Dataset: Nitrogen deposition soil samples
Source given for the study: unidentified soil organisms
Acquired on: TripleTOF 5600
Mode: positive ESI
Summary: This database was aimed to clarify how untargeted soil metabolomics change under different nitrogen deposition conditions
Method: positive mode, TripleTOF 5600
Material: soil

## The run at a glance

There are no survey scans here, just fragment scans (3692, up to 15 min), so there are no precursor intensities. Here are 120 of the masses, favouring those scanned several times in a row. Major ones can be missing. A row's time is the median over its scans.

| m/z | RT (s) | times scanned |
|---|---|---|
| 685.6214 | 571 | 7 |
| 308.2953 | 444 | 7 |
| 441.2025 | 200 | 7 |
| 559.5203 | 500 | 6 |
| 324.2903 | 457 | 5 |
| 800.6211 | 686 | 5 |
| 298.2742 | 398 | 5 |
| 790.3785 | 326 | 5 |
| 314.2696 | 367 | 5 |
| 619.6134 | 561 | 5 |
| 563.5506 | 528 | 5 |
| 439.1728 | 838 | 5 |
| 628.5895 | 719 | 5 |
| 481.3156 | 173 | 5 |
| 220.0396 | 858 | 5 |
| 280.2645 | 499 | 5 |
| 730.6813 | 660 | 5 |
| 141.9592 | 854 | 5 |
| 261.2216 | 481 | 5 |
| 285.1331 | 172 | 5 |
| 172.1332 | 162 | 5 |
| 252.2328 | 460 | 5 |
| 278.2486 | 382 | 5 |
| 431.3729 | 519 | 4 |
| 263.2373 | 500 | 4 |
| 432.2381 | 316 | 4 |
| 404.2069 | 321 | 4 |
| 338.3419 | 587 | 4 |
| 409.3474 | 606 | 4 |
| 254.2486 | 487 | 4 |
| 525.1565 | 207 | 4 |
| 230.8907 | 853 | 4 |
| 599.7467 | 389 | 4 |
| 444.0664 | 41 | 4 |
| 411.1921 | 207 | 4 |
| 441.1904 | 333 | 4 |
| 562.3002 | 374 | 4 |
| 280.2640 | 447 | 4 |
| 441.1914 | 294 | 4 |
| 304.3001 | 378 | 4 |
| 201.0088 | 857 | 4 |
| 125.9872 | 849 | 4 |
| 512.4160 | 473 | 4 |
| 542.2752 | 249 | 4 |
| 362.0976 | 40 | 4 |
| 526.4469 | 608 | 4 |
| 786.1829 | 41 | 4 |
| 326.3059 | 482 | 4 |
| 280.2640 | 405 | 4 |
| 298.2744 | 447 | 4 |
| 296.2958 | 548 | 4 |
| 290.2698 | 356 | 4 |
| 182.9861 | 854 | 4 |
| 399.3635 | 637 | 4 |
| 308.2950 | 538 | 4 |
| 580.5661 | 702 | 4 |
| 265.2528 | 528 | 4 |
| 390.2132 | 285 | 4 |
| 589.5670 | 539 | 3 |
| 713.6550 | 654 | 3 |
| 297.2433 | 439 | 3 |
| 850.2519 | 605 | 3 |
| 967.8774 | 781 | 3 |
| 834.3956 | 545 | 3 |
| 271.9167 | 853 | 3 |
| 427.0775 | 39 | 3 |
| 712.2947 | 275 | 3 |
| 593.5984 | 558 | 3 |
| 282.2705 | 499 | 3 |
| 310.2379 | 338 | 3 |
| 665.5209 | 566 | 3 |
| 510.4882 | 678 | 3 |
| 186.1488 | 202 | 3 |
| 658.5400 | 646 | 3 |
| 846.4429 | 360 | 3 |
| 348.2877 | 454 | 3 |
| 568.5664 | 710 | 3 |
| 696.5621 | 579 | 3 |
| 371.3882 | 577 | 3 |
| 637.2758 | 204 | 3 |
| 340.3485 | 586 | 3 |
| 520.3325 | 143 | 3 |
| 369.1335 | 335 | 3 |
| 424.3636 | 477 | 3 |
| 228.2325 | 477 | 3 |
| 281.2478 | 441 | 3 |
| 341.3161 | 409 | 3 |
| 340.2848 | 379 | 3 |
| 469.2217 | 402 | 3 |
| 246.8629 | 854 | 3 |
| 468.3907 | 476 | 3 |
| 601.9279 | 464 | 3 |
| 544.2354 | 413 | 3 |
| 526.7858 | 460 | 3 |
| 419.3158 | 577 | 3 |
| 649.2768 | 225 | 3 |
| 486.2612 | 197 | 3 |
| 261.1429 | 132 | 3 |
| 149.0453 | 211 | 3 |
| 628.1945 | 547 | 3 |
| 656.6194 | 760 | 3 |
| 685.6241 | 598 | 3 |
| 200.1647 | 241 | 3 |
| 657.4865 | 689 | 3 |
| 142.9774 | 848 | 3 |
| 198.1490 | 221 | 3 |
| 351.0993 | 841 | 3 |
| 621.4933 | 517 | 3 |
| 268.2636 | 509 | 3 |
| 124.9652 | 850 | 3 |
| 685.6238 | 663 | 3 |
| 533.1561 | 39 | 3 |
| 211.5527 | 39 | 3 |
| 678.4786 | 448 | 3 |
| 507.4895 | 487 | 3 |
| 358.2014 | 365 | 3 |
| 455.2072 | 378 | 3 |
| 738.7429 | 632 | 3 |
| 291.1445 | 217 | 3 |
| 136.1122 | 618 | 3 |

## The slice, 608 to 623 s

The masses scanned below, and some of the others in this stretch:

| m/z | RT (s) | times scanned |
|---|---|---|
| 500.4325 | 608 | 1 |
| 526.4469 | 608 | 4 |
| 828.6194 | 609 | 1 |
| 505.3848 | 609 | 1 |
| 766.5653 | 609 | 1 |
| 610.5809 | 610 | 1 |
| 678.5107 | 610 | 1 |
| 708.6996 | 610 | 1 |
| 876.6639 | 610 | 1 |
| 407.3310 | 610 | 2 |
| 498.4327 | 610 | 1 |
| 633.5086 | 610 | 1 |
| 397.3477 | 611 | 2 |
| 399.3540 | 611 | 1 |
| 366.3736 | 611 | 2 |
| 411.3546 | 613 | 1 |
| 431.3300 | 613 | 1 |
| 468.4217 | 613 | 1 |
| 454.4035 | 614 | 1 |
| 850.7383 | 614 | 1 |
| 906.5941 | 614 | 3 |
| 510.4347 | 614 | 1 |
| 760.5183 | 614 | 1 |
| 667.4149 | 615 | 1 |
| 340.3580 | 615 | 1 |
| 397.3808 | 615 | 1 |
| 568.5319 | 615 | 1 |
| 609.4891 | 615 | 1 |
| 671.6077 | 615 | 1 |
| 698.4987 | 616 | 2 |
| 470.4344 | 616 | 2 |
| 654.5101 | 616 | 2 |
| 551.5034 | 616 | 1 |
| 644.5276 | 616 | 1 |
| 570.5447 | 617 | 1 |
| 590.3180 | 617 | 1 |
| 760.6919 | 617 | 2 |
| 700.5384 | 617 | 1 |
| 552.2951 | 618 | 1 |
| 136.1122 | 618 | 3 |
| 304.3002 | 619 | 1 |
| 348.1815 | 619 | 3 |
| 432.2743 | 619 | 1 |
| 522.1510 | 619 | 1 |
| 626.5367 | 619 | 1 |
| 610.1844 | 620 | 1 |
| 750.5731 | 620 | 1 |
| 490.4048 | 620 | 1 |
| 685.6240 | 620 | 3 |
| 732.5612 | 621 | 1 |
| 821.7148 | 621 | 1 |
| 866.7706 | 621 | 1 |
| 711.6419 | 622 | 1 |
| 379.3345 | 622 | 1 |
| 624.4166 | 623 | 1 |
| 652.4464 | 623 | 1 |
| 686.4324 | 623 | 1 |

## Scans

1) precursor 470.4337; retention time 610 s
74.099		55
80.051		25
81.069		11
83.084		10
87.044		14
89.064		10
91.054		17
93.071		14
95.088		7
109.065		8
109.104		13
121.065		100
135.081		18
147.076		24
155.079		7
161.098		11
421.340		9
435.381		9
By mass alone: 93.071 C7H9+, 87.044 C4H7O2+, 80.051 C5H6N+. Formula: undetermined. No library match.

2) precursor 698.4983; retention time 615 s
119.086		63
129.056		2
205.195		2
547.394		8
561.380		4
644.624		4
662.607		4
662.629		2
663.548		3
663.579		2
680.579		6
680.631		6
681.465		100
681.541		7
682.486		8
Ion formula C40H69NNaO7+; adduct and structure open. This ion alone may not settle the call.

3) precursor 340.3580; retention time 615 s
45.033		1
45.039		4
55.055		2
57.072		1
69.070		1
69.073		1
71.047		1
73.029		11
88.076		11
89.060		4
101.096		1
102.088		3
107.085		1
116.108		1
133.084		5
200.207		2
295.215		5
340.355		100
Best ion formula, uncertain: C22H46NO+. The call may need more than this one scan.

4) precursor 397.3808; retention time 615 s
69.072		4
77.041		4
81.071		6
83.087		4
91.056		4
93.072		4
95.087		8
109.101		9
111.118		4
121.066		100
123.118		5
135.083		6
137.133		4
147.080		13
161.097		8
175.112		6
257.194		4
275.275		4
By mass alone: 95.087 C7H11+, 81.071 C6H9+. Tentative formulas, best first: C24H49N2O2+ 0.17. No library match.

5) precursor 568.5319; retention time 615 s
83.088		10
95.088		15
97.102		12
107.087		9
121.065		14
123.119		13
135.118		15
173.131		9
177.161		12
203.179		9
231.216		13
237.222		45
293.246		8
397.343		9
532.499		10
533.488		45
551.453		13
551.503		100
Best ion formula, uncertain: C35H70NO4+.
Annotated peaks: 97.102 C7H13+; 107.087 C8H11+; 121.065 C8H9O+; 123.119 C9H15+; 135.118 C10H15+; 203.179 C15H23+; 237.222 C16H29O+; 293.246 C19H33O2+; 551.503 C35H67O4+ (NH3 lost)
Structure candidates for C35H66O4 [M+NH4]+, most likely first: 0.07 3-[(Z)-icos-11-enoyl]oxypentadecanoic acid, CCCCCCCCC=CCCCCCCCCCC(=O)OC(CCCCCCCCCCCC)CC(=O)O; 0.07 3-[(Z)-nonadec-10-enoyl]oxyhexadecanoic acid, CCCCCCCCC=CCCCCCCCCC(=O)OC(CCCCCCCCCCCCC)CC(=O)O; 0.04 3-[(Z)-pentadec-10-enoyl]oxyicosanoic acid, CCCCC=CCCCCCCCCC(=O)OC(CCCCCCCCCCCCCCCCC)CC(=O)O; 0.03 3-[(Z)-octadec-9-enoyl]oxyheptadecanoic acid, CCCCCCCCC=CCCCCCCCC(=O)OC(CCCCCCCCCCCCCC)CC(=O)O; 0.03 5-[(Z)-icos-11-enoyl]oxypentadecanoic acid, CCCCCCCCC=CCCCCCCCCCC(=O)OC(CCCCCCCCCC)CCCC(=O)O; 0.76 other

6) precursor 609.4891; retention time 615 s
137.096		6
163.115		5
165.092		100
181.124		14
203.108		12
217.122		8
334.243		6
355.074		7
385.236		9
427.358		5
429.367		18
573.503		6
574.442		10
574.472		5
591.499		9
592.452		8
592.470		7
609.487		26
Tentative formulas, best first: C32H69N2O6S+ 0.11. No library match.

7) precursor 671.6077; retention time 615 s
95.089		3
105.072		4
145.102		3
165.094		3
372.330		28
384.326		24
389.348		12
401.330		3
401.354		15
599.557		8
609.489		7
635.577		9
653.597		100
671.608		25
Best ion formula, uncertain: C40H80NO6+. What was isolated is the M+1 isotope of that ion.

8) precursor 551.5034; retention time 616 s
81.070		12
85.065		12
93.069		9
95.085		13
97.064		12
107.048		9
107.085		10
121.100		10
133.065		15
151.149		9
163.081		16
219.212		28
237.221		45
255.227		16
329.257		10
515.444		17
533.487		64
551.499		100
By mass alone: 151.149 C11H19+, 81.070 C6H9+. Formula: undetermined. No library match.

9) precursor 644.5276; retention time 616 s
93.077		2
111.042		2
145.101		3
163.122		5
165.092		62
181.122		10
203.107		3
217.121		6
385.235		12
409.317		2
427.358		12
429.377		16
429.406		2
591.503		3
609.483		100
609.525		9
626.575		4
Likely formula C40H66O5 ([M+NH4]+, ion C40H70NO5+).

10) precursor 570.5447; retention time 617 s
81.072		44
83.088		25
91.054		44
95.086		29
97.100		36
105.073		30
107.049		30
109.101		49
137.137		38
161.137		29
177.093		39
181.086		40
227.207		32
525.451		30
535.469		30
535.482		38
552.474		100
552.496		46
By mass alone: 97.100 C7H13+. Formula: undetermined. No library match.

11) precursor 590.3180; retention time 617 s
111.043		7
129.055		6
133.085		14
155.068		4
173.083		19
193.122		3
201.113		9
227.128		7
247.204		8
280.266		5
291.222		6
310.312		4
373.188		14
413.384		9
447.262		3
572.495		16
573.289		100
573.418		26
Losses from the precursor: NH3 to 573.289. Tentative formulas, best first: C34H44N3O6+ 0.11. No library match.

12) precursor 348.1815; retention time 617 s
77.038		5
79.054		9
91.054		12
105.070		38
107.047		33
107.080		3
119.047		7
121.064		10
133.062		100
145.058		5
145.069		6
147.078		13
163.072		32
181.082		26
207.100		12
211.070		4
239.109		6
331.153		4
Best ion formula, uncertain: C19H26NO5+. This ion alone may not settle the call. Some main peaks are unassigned, so the spectrum may be mixed.

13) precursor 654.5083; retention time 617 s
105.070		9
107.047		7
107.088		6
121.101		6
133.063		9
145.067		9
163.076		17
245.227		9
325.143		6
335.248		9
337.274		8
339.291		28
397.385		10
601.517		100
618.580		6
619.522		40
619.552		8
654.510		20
Best ion formula, uncertain: C41H68NO5+. A better scan would help confirm this.

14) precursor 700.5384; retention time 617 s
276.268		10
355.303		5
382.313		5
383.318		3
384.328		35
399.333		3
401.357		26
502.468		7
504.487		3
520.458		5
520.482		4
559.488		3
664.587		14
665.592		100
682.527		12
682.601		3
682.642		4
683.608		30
Best ion formula, uncertain: C39H74NO9+. Some main peaks are unassigned, so the spectrum may be mixed.

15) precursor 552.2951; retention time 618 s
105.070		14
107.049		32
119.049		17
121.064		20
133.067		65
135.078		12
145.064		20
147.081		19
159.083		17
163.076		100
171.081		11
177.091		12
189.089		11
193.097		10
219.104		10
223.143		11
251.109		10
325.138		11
Best ion formula, uncertain: C32H42NO7+. A better scan would help confirm this.
Annotated peaks: 105.070 C8H9+; 107.049 C7H7O+; 119.049 C8H7O+; 121.064 C8H9O+; 145.064 C10H9O+; 147.081 C10H11O+; 163.076 C10H11O2+; 171.081 C12H11O+; 177.091 C11H13O2+; 219.104 C13H15O3+; 251.109 C17H15O2+

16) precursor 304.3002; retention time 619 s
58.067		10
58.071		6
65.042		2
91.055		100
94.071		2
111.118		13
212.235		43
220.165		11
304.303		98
By mass alone: 111.118 C8H15+, 91.055 C7H7+. Possible markers: 91.055 (benzyl or tropylium). Formula: undetermined. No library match.

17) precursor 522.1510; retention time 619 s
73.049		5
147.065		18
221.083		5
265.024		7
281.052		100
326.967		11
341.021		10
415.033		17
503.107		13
Likely siloxane background ion.

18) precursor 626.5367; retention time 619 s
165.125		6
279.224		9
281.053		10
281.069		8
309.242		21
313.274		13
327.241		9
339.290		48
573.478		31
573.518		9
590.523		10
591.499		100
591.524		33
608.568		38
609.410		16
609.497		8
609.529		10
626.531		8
Best ion formula, uncertain: C37H72NO6+. Class: Glycerolipids.
Annotated peaks: 309.242 C19H33O3+; 313.274 C19H37O3+; 339.290 C21H39O3+; 591.499 C37H67O5+ (H2O + NH3 lost); 626.531 C37H72NO6+ precursor

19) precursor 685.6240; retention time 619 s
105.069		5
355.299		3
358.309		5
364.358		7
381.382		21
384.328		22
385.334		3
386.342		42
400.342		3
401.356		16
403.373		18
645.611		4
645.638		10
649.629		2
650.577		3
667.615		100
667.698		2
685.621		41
Likely formula C44H80N2O3 ([M+H]+, ion C44H81N2O3+). Class: Fatty Acyls.
Annotated peaks: 105.069 C8H9+; 358.309 C24H40NO+; 364.358 C24H46NO+; 381.382 C24H49N2O+; 384.328 C26H42NO+; 386.342 C26H44NO+; 401.356 C26H45N2O+; 403.373 C26H47N2O+; 667.615 C44H79N2O2+ (H2O lost); 685.621 C44H81N2O3+ precursor
Structure candidates for C44H80N2O3 [M+H]+, most likely first: 0.23 CCCCCCCCCCCCCCCCCC(=O)NCc1cccc(CNC(=O)CCCCCCCCCCC(O)CCCCCC)c1; 0.03 CCCCCCCCCCCCCCCCCC(=O)NCc1cccc(CNC(=O)CCCCCCCCCCCCCCCCCO)c1 (in silico); 0.74 other

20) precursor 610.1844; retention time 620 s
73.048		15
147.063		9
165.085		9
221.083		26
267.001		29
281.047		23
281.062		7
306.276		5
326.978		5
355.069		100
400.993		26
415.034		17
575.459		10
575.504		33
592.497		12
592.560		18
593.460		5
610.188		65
Likely siloxane background ion.

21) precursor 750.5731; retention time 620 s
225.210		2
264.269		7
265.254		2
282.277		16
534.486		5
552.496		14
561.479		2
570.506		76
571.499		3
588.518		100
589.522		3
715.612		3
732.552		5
A weak lead: HexCer 34:0;O5, C40H79NO11, [M+H]+.
Annotated peaks: 264.269 C18H34N+; 552.496 C34H66NO4+ (C6H14O7 lost); 570.506 C34H68NO5+ (C6H12O6 lost); 588.518 C34H70NO6+ (C6H10O5 lost)

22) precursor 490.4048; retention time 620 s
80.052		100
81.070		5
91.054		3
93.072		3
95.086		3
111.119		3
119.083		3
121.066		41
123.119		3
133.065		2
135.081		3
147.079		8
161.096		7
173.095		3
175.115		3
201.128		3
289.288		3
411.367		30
Best ion formula, uncertain: C34H52NO+. Some main peaks are unassigned, so the spectrum may be mixed.

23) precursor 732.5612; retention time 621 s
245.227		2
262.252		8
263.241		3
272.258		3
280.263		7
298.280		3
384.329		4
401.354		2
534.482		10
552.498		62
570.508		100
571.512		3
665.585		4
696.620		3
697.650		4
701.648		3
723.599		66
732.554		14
Comes out with scan 21, and the two masses fit one molecule, C40H79NO11, as [M+H]+ there and [M+H-H2O]+ here. From this scan alone: A weak lead: HexCer 34:1;O4, C40H77NO10, [M+H]+.
Annotated peaks: 262.252 C18H32N+; 280.263 C18H34NO+; 552.498 C34H66NO4+ (C6H12O6 lost); 570.508 C34H68NO5+ (C6H10O5 lost)

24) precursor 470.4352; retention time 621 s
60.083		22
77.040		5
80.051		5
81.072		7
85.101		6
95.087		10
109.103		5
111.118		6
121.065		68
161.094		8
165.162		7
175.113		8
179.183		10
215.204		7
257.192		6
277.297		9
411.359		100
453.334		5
Losses from the precursor: C3H9N to 411.359. By mass alone: 111.118 C8H15+, 109.103 C8H13+, 95.087 C7H11+, 85.101 C6H13+. Formula: undetermined. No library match.

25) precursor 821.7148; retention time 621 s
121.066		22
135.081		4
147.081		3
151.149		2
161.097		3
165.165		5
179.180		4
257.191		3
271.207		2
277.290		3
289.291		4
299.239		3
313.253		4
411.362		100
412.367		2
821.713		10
Best ion formula, uncertain: C58H93O2+.
Annotated peaks: 121.066 C8H9O+; 135.081 C9H11O+; 165.165 C12H21+; 289.291 C21H37+; 411.362 C29H47O+; 821.713 C58H93O2+ precursor

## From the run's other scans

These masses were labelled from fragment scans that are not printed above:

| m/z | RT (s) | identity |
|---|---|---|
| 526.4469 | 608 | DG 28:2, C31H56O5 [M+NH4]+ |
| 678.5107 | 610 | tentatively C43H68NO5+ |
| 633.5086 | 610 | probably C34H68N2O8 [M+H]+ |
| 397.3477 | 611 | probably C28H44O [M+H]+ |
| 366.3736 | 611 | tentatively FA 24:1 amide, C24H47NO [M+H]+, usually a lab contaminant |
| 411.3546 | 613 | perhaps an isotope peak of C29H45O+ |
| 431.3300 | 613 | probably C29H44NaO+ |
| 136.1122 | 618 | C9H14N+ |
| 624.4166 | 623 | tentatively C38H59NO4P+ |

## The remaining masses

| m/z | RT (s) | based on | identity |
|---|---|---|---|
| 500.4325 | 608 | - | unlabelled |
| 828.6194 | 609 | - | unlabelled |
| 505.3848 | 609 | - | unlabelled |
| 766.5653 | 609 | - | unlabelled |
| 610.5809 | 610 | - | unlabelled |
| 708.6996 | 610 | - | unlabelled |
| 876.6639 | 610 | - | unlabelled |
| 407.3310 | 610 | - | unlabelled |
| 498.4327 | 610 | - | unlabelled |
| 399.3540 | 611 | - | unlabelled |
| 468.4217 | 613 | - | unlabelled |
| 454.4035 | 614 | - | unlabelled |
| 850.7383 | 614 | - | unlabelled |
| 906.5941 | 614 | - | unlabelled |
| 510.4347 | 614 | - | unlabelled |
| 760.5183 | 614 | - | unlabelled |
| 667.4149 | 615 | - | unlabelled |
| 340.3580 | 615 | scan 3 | tentatively C22H46NO+ |
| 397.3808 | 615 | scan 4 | unlabelled |
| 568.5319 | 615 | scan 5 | tentatively C35H70NO4+ |
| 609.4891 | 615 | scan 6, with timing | probably [M+H-H2O]+ of the molecule that gives 644.5276 (C40H66O5) |
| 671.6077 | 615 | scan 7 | perhaps an isotope peak of C40H80NO6+ |
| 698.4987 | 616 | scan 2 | probably C40H69NNaO7+ |
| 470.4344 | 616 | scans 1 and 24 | unlabelled |
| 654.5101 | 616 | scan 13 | tentatively C41H68NO5+ |
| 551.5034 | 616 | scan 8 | unlabelled |
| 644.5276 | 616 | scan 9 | probably C40H66O5 [M+NH4]+ |
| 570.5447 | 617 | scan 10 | unlabelled |
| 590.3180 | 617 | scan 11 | unlabelled |
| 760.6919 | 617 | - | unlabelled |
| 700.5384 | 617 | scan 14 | tentatively C39H74NO9+ (the spectrum may be mixed) |
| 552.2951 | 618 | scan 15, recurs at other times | tentatively C32H42NO7+ (perhaps background, or a peak's tail) |
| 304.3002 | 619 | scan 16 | unlabelled |
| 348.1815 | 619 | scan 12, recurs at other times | tentatively C19H26NO5+ (the spectrum may be mixed) (perhaps background, or a peak's tail) |
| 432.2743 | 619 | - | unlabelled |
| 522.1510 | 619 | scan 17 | probably a siloxane background ion |
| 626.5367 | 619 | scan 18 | tentatively C37H72NO6+ |
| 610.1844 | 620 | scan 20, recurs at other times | probably a siloxane background ion (perhaps background, or a peak's tail) |
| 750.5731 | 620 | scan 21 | tentatively HexCer 34:0;O5, C40H79NO11 [M+H]+ |
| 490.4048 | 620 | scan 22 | tentatively C34H52NO+ (the spectrum may be mixed) |
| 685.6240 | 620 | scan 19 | probably C44H80N2O3 [M+H]+ |
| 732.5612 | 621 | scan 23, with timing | tentatively HexCer 34:1;O4, C40H77NO10 [M+H]+, though it may just be [M+H-H2O]+ of the molecule that gives 750.5731 (tentatively HexCer 34:0;O5) |
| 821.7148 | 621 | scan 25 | tentatively C58H93O2+ |
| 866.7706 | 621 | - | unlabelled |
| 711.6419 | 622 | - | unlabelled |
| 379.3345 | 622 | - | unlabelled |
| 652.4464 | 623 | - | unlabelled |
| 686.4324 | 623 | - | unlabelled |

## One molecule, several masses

- At 616 s, 2 masses probably come from one molecule, C40H66O5: 644.5276 [M+NH4]+ and 609.4891 [M+H-H2O]+.